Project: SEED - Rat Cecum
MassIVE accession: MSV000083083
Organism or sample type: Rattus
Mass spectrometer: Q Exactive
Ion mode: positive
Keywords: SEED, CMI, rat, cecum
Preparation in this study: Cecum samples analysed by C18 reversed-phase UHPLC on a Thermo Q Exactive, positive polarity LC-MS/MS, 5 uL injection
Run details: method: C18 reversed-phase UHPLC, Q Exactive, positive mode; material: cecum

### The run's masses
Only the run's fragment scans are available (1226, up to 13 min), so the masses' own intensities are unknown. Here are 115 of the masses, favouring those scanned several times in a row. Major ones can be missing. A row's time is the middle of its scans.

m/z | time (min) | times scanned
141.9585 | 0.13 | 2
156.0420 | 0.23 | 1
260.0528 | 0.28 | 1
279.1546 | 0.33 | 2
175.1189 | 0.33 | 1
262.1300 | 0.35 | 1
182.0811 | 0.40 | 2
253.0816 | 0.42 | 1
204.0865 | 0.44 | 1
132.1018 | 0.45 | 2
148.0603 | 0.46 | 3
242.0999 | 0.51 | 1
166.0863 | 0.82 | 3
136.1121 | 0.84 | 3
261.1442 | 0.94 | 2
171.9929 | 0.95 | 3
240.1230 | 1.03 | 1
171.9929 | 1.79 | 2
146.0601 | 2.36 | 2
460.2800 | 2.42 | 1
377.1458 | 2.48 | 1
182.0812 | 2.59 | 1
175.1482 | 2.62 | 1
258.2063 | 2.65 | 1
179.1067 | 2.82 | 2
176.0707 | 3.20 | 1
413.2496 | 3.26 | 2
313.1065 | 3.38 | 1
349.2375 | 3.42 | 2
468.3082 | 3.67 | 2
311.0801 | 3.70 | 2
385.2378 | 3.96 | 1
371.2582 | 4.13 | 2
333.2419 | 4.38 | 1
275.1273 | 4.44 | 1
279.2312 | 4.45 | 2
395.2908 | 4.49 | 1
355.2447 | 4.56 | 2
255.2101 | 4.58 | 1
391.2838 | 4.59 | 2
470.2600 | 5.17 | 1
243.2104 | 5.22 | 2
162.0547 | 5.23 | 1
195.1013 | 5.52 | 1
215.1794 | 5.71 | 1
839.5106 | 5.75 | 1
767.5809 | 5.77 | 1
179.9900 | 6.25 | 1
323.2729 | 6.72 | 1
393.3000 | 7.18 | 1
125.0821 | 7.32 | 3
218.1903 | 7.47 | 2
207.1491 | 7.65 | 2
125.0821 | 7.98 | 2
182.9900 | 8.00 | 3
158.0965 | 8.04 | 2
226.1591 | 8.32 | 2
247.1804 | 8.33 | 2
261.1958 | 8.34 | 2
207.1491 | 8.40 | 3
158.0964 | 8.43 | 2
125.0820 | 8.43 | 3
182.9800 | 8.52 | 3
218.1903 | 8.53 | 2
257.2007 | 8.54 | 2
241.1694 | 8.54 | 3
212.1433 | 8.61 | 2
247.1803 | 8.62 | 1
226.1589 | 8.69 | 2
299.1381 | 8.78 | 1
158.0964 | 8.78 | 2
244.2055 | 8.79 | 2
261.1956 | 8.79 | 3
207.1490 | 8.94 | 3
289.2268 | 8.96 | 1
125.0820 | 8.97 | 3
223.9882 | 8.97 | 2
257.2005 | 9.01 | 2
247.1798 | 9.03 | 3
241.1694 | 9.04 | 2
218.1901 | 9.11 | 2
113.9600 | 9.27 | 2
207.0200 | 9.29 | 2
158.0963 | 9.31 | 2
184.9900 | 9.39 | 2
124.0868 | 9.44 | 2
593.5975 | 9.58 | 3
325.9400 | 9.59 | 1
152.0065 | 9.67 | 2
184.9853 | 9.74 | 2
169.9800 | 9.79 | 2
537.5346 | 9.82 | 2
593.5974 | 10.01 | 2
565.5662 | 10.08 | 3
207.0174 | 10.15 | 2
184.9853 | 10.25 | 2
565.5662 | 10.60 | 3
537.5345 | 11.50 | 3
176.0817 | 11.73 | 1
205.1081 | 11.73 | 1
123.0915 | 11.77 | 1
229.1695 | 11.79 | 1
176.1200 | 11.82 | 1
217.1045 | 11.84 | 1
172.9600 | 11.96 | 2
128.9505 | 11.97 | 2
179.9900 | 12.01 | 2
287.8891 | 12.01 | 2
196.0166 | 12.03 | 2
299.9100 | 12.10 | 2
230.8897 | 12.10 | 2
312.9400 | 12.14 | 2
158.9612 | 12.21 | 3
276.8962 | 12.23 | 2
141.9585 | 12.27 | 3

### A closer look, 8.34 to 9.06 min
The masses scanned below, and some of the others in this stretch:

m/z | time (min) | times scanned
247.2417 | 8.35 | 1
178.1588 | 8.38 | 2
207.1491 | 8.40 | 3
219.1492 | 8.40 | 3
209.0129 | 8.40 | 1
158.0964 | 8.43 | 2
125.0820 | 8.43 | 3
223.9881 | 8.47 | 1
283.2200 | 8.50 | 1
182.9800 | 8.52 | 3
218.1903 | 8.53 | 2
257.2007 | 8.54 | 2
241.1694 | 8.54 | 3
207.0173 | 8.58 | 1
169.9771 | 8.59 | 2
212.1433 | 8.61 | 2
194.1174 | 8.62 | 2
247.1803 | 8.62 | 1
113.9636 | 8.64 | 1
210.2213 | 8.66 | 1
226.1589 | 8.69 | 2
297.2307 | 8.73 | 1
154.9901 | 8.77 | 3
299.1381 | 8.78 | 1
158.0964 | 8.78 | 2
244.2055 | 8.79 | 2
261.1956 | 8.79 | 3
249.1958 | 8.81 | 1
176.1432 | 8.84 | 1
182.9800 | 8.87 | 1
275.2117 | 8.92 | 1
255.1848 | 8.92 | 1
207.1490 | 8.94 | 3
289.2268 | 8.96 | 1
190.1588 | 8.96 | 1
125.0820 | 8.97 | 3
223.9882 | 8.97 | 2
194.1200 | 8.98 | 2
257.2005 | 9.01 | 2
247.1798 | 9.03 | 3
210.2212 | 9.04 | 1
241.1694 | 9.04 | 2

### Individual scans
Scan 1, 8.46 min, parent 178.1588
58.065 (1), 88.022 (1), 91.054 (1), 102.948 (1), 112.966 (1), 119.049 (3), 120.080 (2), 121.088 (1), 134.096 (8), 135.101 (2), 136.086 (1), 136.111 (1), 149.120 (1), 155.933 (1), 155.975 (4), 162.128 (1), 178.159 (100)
Tentative composition C12H20N+. (p = 0.60).
Assigned peaks:
58.065: C3H8N+
91.054: C7H7+
120.080: C8H10N+
134.096: C9H12N+
136.111: C9H14N+
149.120: C10H15N+•
162.128: C11H16N+
178.159: precursor

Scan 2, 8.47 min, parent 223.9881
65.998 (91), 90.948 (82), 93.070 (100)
Likely inorganic or metal-containing ion. A better scan would help confirm this. (p = 0.78)

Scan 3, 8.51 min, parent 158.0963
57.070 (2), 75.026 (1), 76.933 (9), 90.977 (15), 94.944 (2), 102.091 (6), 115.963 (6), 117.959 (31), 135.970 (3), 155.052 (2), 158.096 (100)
Likely inorganic or metal-containing ion. (p = 0.80)

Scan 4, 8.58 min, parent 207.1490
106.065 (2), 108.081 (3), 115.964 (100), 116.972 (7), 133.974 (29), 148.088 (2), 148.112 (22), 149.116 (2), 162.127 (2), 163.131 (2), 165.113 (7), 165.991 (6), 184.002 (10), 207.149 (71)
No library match. No formula scored well. Small ions: 165.113 C8H13N4+, 148.112 C10H14N+.

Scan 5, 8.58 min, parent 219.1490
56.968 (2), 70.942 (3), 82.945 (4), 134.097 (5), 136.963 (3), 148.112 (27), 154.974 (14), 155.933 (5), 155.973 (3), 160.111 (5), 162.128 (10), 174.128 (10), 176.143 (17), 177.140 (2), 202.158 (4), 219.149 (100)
C13H19N2O+; most likely C13H18N2O as [M+H]+. No structure assigned. (p = 0.84).
Assigned peaks:
134.097: C9H12N+
148.112: C10H14N+
160.111: C11H14N+
162.128: C11H16N+
174.128: C12H16N+
176.143: C12H18N+
219.149: precursor

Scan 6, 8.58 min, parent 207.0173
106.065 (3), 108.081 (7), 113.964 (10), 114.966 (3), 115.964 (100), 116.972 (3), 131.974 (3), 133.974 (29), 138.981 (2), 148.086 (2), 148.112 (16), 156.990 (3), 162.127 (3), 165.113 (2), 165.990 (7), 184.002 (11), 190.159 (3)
Likely inorganic or metal-containing ion. (p = 0.80)

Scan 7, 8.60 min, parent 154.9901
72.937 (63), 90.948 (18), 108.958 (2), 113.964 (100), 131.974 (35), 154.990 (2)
Likely inorganic or metal-containing ion. (p = 0.80)

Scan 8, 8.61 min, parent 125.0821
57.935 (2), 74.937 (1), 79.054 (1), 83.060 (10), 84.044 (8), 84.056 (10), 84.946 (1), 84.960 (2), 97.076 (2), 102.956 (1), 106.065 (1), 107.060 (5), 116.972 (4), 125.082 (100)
Tentative composition C5H9N4+.

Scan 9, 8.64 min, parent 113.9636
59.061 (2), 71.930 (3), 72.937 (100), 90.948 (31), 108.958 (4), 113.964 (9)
Reads as iron adduct ion (FeC2H4NO+). (p = 0.97)

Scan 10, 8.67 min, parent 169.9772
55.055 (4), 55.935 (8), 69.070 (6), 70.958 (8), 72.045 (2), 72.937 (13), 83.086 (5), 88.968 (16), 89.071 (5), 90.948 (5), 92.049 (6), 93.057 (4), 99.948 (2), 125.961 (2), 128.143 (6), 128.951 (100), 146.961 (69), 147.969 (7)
Likely inorganic or metal-containing ion. (p = 0.80)

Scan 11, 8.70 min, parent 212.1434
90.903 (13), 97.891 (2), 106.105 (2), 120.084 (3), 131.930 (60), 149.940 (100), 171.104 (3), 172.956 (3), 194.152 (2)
Likely inorganic or metal-containing ion. (p = 0.80)

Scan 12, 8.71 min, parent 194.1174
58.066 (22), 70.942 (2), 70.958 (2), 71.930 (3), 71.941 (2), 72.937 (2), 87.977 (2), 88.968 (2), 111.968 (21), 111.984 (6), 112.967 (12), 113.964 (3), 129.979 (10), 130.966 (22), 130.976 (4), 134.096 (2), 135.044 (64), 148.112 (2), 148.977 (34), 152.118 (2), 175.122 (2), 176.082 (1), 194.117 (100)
C11H16NO2+; most likely C11H16NO2 as [M]+. No structure assigned.

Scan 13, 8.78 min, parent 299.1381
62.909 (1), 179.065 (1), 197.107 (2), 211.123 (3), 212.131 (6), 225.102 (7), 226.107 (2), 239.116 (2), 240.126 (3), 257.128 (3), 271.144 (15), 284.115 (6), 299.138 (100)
Tentative composition C17H19N2O3+. A better scan would help confirm this. (p = 0.74).
Assigned peaks:
197.107: C13H13N2+
211.123: C14H15N2+
212.131: C14H16N2+•
225.102: C14H13N2O+
240.126: C15H16N2O+•
257.128: C15H17N2O2+
271.144: C16H19N2O2+
284.115: C16H16N2O3+•
299.138: precursor

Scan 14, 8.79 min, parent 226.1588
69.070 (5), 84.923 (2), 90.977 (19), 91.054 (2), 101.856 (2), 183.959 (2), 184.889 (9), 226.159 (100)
Tentative composition C16H20N+. A better scan would help confirm this.

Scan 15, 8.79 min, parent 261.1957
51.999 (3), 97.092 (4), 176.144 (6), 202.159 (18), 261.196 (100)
C16H25N2O+; most likely C16H24N2O as [M+H]+. No structure assigned. (p = 0.84).
Assigned peaks:
176.144: C12H18N+
202.159: C14H20N+
261.196: precursor

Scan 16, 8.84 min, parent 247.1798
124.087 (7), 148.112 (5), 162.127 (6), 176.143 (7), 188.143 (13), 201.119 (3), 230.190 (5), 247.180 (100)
Composition C15H23N2O+; not identified further. (p = 0.96).
Assigned peaks:
148.112: C10H14N+
162.127: C11H16N+
176.143: C12H18N+
188.143: C13H18N+
247.180: precursor
Structure candidates for C15H22N2O [M+H]+, most likely first:
Sophocarpine, O=C1C=CCC2C3CCCN4CCCC(CN12)C34 (18%)
CC(=O)NCCCCNCC=Cc1ccccc1 (8%)
none of these (74%)

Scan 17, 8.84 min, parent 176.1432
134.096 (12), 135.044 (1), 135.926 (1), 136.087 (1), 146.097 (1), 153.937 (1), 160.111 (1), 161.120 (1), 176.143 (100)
Composition C12H18N+; not identified further. (p = 1.00).
Assigned peaks:
134.096: C9H12N+
146.097: C10H12N+
160.111: C11H14N+
176.143: precursor

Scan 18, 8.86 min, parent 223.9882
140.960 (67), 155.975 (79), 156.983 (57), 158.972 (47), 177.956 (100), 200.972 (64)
Likely inorganic or metal-containing ion. (p = 0.80)

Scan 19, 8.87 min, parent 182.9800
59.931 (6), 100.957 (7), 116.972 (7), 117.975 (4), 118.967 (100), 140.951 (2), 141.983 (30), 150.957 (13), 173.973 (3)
Likely inorganic or metal-containing ion. (p = 0.80)

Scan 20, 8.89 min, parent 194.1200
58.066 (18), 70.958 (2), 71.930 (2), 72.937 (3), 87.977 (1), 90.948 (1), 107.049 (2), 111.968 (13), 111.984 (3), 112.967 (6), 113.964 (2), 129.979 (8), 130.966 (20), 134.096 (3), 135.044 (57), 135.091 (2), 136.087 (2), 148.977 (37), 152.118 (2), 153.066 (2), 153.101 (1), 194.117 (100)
C11H16NO2+; most likely C11H15NO2 as [M+H]+. No structure assigned.

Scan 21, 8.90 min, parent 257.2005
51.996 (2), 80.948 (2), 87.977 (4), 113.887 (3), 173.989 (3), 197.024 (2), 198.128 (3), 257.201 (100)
Tentative composition C17H25N2+. Another ion of the same compound would help confirm this.

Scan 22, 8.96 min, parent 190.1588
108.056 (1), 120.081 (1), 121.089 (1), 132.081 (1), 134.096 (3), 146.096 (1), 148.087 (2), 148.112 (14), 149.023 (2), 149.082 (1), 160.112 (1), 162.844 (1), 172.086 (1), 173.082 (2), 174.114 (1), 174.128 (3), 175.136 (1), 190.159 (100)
Composition C13H20N+; not identified further. (p = 1.00).
Assigned peaks:
120.081: C8H10N+
132.081: C9H10N+
134.096: C9H12N+
146.096: C10H12N+
148.112: C10H14N+
160.112: C11H14N+
174.128: C12H16N+
190.159: precursor

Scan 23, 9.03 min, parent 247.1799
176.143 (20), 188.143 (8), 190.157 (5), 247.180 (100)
Composition C15H23N2O+; not identified further. (p = 0.93).
Assigned peaks:
176.143: C12H18N+
188.143: C13H18N+
247.180: precursor

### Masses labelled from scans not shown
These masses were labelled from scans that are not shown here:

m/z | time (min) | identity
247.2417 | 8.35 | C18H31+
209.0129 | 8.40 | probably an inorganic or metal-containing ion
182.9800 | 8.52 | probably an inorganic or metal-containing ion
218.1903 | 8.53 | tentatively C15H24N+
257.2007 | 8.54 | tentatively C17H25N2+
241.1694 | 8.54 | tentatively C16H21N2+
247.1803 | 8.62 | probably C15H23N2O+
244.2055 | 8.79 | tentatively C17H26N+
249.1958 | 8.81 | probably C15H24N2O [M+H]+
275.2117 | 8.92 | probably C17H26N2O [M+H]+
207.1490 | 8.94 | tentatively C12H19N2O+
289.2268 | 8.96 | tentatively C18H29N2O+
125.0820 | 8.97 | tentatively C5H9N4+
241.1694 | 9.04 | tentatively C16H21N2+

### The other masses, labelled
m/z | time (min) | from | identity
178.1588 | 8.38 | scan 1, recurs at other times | tentatively C12H20N+ (perhaps background, or a peak's tail)
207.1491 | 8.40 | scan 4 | unknown
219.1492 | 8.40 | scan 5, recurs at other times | probably C13H18N2O [M+H]+ (perhaps background, or a peak's tail)
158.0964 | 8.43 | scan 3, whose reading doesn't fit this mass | unknown
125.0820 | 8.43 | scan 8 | tentatively C5H9N4+
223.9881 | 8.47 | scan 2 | probably an inorganic or metal-containing ion
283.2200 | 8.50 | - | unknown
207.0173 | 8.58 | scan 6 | probably an inorganic or metal-containing ion
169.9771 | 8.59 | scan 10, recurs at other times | probably an inorganic or metal-containing ion (perhaps background, or a peak's tail)
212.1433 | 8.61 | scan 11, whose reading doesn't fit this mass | unknown
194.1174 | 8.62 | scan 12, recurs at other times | probably C11H16NO2 [M]+ (perhaps background, or a peak's tail)
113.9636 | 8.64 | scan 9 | probably an iron adduct ion
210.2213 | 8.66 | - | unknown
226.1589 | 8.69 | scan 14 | tentatively C16H20N+
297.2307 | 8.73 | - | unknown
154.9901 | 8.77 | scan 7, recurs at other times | probably an inorganic or metal-containing ion (perhaps background, or a peak's tail)
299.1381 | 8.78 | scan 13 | tentatively C17H19N2O3+
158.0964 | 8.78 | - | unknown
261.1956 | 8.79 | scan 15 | probably C16H24N2O [M+H]+
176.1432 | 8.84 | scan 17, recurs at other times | C12H18N+ (perhaps background, or a peak's tail)
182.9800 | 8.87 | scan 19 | probably an inorganic or metal-containing ion
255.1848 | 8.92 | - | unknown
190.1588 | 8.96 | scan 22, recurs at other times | C13H20N+ (perhaps background, or a peak's tail)
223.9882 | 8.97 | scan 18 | probably an inorganic or metal-containing ion
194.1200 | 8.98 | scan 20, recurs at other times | probably C11H15NO2 [M+H]+ (perhaps background, or a peak's tail)
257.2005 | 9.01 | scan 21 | tentatively C17H25N2+
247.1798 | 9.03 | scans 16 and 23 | C15H23N2O+
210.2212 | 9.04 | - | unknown